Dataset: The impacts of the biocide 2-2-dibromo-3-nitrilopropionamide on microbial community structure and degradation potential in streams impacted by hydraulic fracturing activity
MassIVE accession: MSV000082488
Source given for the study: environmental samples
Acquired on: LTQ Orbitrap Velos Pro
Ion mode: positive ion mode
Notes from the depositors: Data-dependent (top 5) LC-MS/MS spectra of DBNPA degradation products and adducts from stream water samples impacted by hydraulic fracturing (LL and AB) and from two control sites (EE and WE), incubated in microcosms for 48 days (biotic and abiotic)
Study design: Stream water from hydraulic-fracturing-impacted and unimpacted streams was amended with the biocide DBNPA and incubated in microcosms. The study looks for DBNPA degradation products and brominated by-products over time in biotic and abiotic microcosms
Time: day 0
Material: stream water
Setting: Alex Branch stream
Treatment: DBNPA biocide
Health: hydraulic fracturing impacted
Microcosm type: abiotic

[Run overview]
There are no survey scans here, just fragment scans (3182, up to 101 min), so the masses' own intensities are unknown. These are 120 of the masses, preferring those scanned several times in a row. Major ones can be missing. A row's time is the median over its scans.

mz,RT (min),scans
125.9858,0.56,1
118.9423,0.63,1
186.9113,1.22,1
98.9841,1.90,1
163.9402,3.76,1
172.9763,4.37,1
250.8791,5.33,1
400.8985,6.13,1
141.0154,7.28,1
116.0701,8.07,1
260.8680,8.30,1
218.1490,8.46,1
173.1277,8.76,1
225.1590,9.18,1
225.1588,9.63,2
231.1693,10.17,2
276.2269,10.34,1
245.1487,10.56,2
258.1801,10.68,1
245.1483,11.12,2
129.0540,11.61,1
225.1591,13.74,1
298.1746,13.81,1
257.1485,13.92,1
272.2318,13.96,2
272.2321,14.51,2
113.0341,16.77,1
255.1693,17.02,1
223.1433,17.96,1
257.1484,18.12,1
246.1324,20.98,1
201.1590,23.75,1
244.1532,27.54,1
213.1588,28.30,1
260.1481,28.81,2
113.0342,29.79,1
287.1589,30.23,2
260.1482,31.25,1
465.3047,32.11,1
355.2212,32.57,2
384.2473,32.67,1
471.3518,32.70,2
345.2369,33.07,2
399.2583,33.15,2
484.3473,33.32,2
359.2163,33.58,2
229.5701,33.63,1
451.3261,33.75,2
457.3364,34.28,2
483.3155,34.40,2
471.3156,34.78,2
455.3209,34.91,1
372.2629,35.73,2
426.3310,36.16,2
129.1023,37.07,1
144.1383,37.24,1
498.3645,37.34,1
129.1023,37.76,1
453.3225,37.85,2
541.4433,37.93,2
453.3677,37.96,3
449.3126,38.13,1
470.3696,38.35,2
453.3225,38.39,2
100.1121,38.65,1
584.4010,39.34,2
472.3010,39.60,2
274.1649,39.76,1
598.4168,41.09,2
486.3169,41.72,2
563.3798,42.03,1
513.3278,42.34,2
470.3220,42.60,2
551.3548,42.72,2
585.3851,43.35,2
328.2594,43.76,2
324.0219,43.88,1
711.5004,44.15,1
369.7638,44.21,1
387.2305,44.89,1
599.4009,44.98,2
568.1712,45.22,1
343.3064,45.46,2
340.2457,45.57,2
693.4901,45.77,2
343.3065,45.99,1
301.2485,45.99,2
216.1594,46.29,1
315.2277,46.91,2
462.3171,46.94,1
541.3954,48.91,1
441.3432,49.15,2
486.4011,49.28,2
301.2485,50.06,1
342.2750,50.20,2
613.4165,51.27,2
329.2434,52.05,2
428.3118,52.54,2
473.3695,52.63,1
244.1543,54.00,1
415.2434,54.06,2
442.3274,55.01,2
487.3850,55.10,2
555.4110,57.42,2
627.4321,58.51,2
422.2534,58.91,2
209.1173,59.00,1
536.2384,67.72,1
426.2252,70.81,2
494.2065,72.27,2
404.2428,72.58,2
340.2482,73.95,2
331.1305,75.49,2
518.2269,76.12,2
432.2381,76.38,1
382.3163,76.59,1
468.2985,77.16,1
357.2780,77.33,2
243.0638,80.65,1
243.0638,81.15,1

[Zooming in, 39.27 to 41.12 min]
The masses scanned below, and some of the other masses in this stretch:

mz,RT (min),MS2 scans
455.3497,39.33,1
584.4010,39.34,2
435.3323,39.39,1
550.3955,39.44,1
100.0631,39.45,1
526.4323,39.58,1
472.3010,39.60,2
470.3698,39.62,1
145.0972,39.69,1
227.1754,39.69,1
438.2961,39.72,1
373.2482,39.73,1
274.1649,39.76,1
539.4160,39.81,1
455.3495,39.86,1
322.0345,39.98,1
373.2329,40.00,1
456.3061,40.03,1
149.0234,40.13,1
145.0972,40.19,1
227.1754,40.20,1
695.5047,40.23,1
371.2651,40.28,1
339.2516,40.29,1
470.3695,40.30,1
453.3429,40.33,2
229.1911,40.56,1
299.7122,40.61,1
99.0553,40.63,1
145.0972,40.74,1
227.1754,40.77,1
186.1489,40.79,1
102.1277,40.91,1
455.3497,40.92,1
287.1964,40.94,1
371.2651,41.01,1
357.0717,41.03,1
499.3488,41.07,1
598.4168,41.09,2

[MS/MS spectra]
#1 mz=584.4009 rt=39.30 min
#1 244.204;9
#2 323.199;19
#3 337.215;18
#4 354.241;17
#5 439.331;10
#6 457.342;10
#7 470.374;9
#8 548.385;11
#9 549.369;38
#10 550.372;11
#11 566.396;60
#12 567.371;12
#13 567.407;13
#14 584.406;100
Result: Candidate ion formulas, none certain: C30H60NNaO6P+, score 0.08.

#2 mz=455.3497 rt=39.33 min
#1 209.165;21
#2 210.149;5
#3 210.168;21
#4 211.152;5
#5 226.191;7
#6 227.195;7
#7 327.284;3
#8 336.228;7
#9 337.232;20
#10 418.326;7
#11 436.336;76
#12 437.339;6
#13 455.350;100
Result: Tentative composition C24H45N4O4+. What was isolated is the M+2 isotope of that ion.

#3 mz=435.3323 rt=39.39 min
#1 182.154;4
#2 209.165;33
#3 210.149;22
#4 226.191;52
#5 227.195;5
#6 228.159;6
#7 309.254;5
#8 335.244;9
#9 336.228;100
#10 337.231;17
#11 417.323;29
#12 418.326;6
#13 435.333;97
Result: Mass differences fit H2O to 417.323. Candidate ion formulas, none certain: C24H43N4O3+, score 0.47.

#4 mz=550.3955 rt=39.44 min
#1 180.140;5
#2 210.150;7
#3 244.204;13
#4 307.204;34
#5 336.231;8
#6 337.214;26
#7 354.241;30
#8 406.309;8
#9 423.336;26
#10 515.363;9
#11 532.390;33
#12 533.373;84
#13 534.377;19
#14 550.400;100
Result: Likely formula C29H51N5O5 ([M+H]+, ion C29H52N5O5+). Confidence 0.74.
Peak assignments:
550.400 = C29H52N5O5+ precursor
533.373 = C29H49N4O5+ (NH3 lost)
423.336 = C28H43N2O+
354.241 = C20H34O5+•
337.214 = C18H29N2O4+
307.204 = C17H27N2O3+

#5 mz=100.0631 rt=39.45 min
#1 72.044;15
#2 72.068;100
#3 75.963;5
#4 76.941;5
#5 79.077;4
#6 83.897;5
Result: Mass differences fit CO to 72.068.

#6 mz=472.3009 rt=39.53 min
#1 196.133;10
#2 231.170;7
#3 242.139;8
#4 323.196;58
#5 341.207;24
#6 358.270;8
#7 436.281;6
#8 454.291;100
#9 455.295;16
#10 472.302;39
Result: Mass differences fit H2O to 454.291. Candidate ion formulas, none certain: C23H42N3O7+, score 0.69. The first would be C23H41N3O7 as [M+H]+. Assuming C23H42N3O7+: assigned ions: 454.291 C23H40N3O6+, 436.281 C23H38N3O5+, 358.270 C18H36N3O4+, 341.207 C17H29N2O5+, 323.196 C17H27N2O4+, 242.139 C12H20NO4+, 231.170 C11H23N2O3+, 196.133 C11H18NO2+.

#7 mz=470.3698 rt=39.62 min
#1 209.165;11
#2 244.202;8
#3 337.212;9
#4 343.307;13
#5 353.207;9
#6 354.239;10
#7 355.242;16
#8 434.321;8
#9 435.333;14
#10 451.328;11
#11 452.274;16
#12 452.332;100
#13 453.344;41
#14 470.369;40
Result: Tentative composition C24H48N5O4+.

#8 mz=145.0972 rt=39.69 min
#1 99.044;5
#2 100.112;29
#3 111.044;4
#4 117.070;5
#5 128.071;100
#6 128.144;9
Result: Tentatively Adipamide, NC(=O)CCCCC(N)=O (C6H12N2O2, [M+H]+). Confidence 0.65.
Candidates for C6H12N2O2 [M+H]+, with the chance of each:
Adipamide, NC(=O)CCCCC(N)=O: 0.65
not listed: 0.35
Peak assignments:
128.071 = C6H10NO2+ (NH3 lost)
99.044 = C5H7O2+ (CH6N2 lost)

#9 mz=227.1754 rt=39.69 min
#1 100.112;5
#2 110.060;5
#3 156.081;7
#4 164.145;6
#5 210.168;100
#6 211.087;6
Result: Tentative composition C12H23N2O2+. The call may need more than this one scan. Some main peaks are unassigned, so the spectrum may be mixed.

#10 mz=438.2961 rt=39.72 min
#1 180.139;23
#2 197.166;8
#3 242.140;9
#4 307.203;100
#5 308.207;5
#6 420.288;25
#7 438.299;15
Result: Tentative composition C23H40N3O5+. Confidence 0.56.
Peak assignments:
438.299 = C23H40N3O5+ precursor
420.288 = C23H38N3O4+ (H2O lost)
307.203 = C17H27N2O3+ (C6H13NO2 lost)
242.140 = C12H20NO4+ (C11H20N2O lost)
197.166 = C11H21N2O+
180.139 = C11H18NO+

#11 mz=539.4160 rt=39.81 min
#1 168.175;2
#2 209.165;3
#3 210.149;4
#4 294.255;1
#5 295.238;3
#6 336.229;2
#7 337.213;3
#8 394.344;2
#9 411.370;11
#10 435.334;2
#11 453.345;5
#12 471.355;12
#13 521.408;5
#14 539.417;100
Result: Likely formula C29H54N4O5 ([M+H]+, ion C29H55N4O5+). Confidence 0.92.
Peak assignments:
539.417 = C29H55N4O5+ precursor
521.408 = C29H53N4O4+ (H2O lost)
471.355 = C24H47N4O5+ (C5H8 lost)
435.334 = C24H43N4O3+ (C5H12O2 lost)
411.370 = C23H47N4O2+ (C6H8O3 lost)
394.344 = C23H44N3O2+ (C6H11NO3 lost)
337.213 = C18H29N2O4+
336.229 = C18H30N3O3+
295.238 = C17H31N2O2+
294.255 = C17H32N3O+
210.149 = C12H20NO2+
209.165 = C12H21N2O+
168.175 = C11H22N+

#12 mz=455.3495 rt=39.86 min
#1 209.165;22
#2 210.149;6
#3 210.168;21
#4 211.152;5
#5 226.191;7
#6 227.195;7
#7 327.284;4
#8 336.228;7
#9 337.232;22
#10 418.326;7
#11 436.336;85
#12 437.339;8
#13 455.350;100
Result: Tentative composition C24H45N4O4+. What was isolated is the M+2 isotope of that ion.

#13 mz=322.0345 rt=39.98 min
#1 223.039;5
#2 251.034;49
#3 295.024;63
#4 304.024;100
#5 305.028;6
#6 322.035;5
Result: Mass differences fit H2O to 304.024, HCN to 295.024. Candidate ion formulas, none certain: C9H12N3O8S+, score 0.24.

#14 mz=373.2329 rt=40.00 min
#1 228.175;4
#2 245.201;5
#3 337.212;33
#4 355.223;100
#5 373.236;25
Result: Likely formula C18H32N2O6 ([M+H]+, ion C18H33N2O6+). Confidence 0.99.
Candidates for C18H32N2O6 [M+H]+, with the chance of each:
O=C(O)CCCCC(=O)NCCCCCCNC(=O)CCCCC(=O)O: 0.23
O=C(O)CCCCCNC(=O)CCCCCNC(=O)CCCCC(=O)O (in silico): 0.13
not listed: 0.64
Peak assignments:
373.236 = C18H33N2O6+ precursor
355.223 = C18H31N2O5+ (H2O lost)
337.212 = C18H29N2O4+ (2 H2O lost)
245.201 = C16H25N2+
228.175 = C16H22N+

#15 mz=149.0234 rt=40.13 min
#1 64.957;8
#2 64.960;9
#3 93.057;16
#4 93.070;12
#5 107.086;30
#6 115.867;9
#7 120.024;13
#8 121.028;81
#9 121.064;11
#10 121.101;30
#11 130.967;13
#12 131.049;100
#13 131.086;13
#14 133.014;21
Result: Tentative composition C8H5O3+. The call may need more than this one scan. Some main peaks are unassigned, so the spectrum may be mixed.

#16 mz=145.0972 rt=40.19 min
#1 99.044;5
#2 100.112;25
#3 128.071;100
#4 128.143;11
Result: Tentatively Adipamide, NC(=O)CCCCC(N)=O (C6H12N2O2, [M+H]+). Confidence 0.65.
Candidates for C6H12N2O2 [M+H]+, with the chance of each:
Adipamide, NC(=O)CCCCC(N)=O: 0.65
not listed: 0.35
Peak assignments:
128.071 = C6H10NO2+ (NH3 lost)
99.044 = C5H7O2+ (CH6N2 lost)

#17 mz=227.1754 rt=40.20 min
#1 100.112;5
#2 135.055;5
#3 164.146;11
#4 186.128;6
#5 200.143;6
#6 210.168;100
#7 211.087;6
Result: Tentative composition C12H23N2O2+. The call may need more than this one scan. Some main peaks are unassigned, so the spectrum may be mixed.

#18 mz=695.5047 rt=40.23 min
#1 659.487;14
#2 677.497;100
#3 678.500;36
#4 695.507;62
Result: Tentative composition C36H67N6O7+. Confidence 0.65.
Peak assignments:
695.507 = C36H67N6O7+ precursor
677.497 = C36H65N6O6+ (H2O lost)
659.487 = C36H63N6O5+ (2 H2O lost)

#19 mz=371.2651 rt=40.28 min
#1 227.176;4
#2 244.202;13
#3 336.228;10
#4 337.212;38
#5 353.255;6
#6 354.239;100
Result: Tentatively N'-[6-[(6-amino-6-oxohexanoyl)amino]hexyl]hexanediamide, NC(=O)CCCCC(=O)NCCCCCCNC(=O)CCCCC(N)=O or a related isomer (C18H34N4O4, [M+H]+). Confidence 0.50.
Candidates for C18H34N4O4 [M+H]+, with the chance of each:
N'-[6-[(6-amino-6-oxohexanoyl)amino]hexyl]hexanediamide, NC(=O)CCCCC(=O)NCCCCCCNC(=O)CCCCC(N)=O: 0.39
not listed: 0.61
Peak assignments:
354.239 = C18H32N3O4+ (NH3 lost)
353.255 = C18H33N4O3+ (H2O lost)
336.228 = C18H30N3O3+ (H2O + NH3 lost)
244.202 = C12H26N3O2+ (C6H9NO2 lost)
227.176 = C12H23N2O2+ (C6H12N2O2 lost)

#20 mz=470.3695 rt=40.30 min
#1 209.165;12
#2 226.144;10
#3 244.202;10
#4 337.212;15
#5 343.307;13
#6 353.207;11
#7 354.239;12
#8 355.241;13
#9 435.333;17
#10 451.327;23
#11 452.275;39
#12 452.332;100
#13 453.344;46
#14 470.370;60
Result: Tentative composition C24H48N5O4+. Another ion of the same compound would help confirm this.

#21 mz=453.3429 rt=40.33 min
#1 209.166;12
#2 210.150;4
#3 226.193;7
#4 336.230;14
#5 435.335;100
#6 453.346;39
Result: Tentatively O=C1CCCCC(=O)NCCCCCCNC(=O)CCCCC(=O)NCCCCCCN1 (C24H44N4O4, [M+H]+). Confidence 0.65. Class: Lactams.
Candidates for C24H44N4O4 [M+H]+, with the chance of each:
O=C1CCCCC(=O)NCCCCCCNC(=O)CCCCC(=O)NCCCCCCN1: 0.65
O=C1CCCCCNC(=O)CCCCCNC(=O)CCCCCNC(=O)CCCCCN1: 0.08
not listed: 0.27
Peak assignments:
453.346 = C24H45N4O4+ precursor
435.335 = C24H43N4O3+ (H2O lost)
210.150 = C12H20NO2+
209.166 = C12H21N2O+

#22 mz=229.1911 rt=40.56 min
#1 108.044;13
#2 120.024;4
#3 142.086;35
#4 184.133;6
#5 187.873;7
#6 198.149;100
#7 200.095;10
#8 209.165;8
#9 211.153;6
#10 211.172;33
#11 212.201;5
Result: Tentative composition C12H25N2O2+. Confidence 0.69.
Peak assignments:
198.149 = C11H20NO2+ (CH5N lost)
184.133 = C10H18NO2+ (C2H7N lost)
142.086 = C7H12NO2+ (C5H13N lost)
108.044 = C6H6NO+

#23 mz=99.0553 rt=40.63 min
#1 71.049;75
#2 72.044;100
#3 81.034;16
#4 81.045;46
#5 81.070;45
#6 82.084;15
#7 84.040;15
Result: Likely formula C4H6N2O ([M+H]+, ion C4H7N2O+).

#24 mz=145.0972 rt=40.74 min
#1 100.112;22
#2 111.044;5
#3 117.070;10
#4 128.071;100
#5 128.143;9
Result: Tentatively Adipamide, NC(=O)CCCCC(N)=O (C6H12N2O2, [M+H]+). Confidence 0.65.
Candidates for C6H12N2O2 [M+H]+, with the chance of each:
Adipamide, NC(=O)CCCCC(N)=O: 0.65
not listed: 0.35
Peak assignments:
128.071 = C6H10NO2+ (NH3 lost)

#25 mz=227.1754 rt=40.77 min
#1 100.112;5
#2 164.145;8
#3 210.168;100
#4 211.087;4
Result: Composition C12H23N2O2+; not identified further. Another ion of the same compound would help confirm this. Some main peaks are unassigned, so the spectrum may be mixed.

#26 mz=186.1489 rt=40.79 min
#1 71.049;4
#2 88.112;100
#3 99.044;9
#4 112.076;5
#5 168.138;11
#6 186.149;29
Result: Composition C10H20NO2+; not identified further. Confidence 1.00.
Peak assignments:
186.149 = C10H20NO2+ precursor
168.138 = C10H18NO+ (H2O lost)
112.076 = C6H10NO+ (C4H10O lost)
99.044 = C5H7O2+ (C5H13N lost)
88.112 = C5H14N+ (C5H6O2 lost)
71.049 = C4H7O+ (C6H13NO lost)

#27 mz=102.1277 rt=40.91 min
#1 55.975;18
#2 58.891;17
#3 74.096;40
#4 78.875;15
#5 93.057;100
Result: Likely formula C6H15N ([M+H]+, ion C6H16N+). Some main peaks are unassigned, so the spectrum may be mixed.

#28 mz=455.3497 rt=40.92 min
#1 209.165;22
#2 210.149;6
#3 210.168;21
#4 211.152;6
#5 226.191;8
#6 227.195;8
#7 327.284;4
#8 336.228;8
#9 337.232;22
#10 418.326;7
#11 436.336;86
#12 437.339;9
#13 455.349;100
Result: Tentative composition C24H45N4O4+. What was isolated is the M+2 isotope of that ion.

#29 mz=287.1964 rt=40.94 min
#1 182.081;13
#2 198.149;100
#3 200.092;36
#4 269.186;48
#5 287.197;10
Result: Likely formula C14H26N2O4 ([M+H]+, ion C14H27N2O4+). Confidence 0.94. Class: Carboxylic acids and derivatives.
Peak assignments:
287.197 = C14H27N2O4+ precursor
269.186 = C14H25N2O3+ (H2O lost)
200.092 = C9H14NO4+ (C5H13N lost)
198.149 = C11H20NO2+ (C3H7NO2 lost)

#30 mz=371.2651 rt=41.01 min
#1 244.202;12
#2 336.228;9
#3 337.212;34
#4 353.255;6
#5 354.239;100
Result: Tentatively N'-[6-[(6-amino-6-oxohexanoyl)amino]hexyl]hexanediamide, NC(=O)CCCCC(=O)NCCCCCCNC(=O)CCCCC(N)=O or a related isomer (C18H34N4O4, [M+H]+). Confidence 0.50.
Candidates for C18H34N4O4 [M+H]+, with the chance of each:
N'-[6-[(6-amino-6-oxohexanoyl)amino]hexyl]hexanediamide, NC(=O)CCCCC(=O)NCCCCCCNC(=O)CCCCC(N)=O: 0.39
not listed: 0.61
Peak assignments:
354.239 = C18H32N3O4+ (NH3 lost)
353.255 = C18H33N4O3+ (H2O lost)
336.228 = C18H30N3O3+ (H2O + NH3 lost)
244.202 = C12H26N3O2+ (C6H9NO2 lost)

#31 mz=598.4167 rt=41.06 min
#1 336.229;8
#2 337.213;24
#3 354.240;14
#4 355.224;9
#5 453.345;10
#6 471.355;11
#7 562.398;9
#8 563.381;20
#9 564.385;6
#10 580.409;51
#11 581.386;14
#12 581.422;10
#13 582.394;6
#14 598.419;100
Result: Likely formula C30H55N5O7 ([M+H]+, ion C30H56N5O7+). Confidence 0.91. Class: Fatty Acyls.
Peak assignments:
598.419 = C30H56N5O7+ precursor
580.409 = C30H54N5O6+ (H2O lost)
563.381 = C30H51N4O6+ (H2O + NH3 lost)
562.398 = C30H52N5O5+ (2 H2O lost)
355.224 = C18H31N2O5+
354.240 = C18H32N3O4+
337.213 = C18H29N2O4+
336.229 = C18H30N3O3+

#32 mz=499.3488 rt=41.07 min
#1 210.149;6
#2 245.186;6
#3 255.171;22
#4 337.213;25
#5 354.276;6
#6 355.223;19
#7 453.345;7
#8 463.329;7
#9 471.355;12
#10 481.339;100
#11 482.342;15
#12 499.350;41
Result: Mass differences fit H2O to 481.339, CO to 471.355. Candidate ion formulas, none certain: C25H47N4O6+, score 0.63; C23H52N2O7P+, score 0.20; C28H48N2NaO4+, score 0.13. The first would be C25H46N4O6 as [M+H]+. Assuming C25H47N4O6+: assigned ions: 481.339 C25H45N4O5+, 471.355 C24H47N4O5+, 463.329 C25H43N4O4+, 453.345 C24H45N4O4+, 355.223 C18H31N2O5+, 354.276 C19H36N3O3+, 337.213 C18H29N2O4+, 255.171 C13H23N2O3+, 245.186 C12H25N2O3+, 210.149 C12H20NO2+.

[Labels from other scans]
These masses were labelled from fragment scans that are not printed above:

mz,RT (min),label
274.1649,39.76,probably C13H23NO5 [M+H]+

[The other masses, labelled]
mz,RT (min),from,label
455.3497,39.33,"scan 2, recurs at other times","perhaps an isotope peak of C24H45N4O4+ (perhaps background, or a peak's tail)"
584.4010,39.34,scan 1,not assigned
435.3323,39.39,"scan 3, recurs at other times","not assigned (perhaps background, or a peak's tail)"
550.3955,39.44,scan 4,probably C29H51N5O5 [M+H]+
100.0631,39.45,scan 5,not assigned
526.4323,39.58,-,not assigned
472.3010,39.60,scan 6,not assigned
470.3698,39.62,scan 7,tentatively C24H48N5O4+
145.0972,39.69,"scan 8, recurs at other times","tentatively Adipamide, C6H12N2O2 [M+H]+ (perhaps background, or a peak's tail)"
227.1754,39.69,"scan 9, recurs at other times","tentatively C12H23N2O2+ (the spectrum may be mixed) (perhaps background, or a peak's tail)"
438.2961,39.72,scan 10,tentatively C23H40N3O5+
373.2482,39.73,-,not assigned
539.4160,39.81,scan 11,probably C29H54N4O5 [M+H]+
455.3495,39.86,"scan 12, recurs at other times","perhaps an isotope peak of C24H45N4O4+ (perhaps background, or a peak's tail)"
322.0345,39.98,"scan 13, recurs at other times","not assigned (perhaps background, or a peak's tail)"
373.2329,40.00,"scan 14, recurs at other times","probably C18H32N2O6 [M+H]+ (perhaps background, or a peak's tail)"
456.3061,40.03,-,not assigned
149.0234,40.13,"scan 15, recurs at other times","tentatively C8H5O3+ (the spectrum may be mixed) (perhaps background, or a peak's tail)"
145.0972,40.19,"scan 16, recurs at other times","tentatively Adipamide, C6H12N2O2 [M+H]+ (perhaps background, or a peak's tail)"
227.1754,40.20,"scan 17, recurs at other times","tentatively C12H23N2O2+ (the spectrum may be mixed) (perhaps background, or a peak's tail)"
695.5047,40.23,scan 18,tentatively C36H67N6O7+
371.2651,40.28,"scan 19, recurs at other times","tentatively N'-[6-[(6-amino-6-oxohexanoyl)amino]hexyl]hexanediamide or an isomer, C18H34N4O4 [M+H]+, usually a lab contaminant (perhaps background, or a peak's tail)"
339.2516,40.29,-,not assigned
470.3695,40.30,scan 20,tentatively C24H48N5O4+
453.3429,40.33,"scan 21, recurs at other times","tentatively O=C1CCCCC(=O)NCCCCCCNC(=O)CCCCC(=O)NCCCCCCN1, C24H44N4O4 [M+H]+, usually a lab contaminant (perhaps background, or a peak's tail)"
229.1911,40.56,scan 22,tentatively C12H25N2O2+
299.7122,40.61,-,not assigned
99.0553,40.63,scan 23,probably C4H6N2O [M+H]+
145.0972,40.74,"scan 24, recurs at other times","tentatively Adipamide, C6H12N2O2 [M+H]+ (perhaps background, or a peak's tail)"
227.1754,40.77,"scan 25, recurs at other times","probably C12H23N2O2+ (the spectrum may be mixed) (perhaps background, or a peak's tail)"
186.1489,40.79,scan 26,C10H20NO2+
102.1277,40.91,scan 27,probably C6H15N [M+H]+ (the spectrum may be mixed)
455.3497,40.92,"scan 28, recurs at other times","perhaps an isotope peak of C24H45N4O4+ (perhaps background, or a peak's tail)"
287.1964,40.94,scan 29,probably C14H26N2O4 [M+H]+
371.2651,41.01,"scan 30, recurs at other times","tentatively N'-[6-[(6-amino-6-oxohexanoyl)amino]hexyl]hexanediamide or an isomer, C18H34N4O4 [M+H]+, usually a lab contaminant (perhaps background, or a peak's tail)"
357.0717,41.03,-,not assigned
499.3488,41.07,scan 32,not assigned
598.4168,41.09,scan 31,probably C30H55N5O7 [M+H]+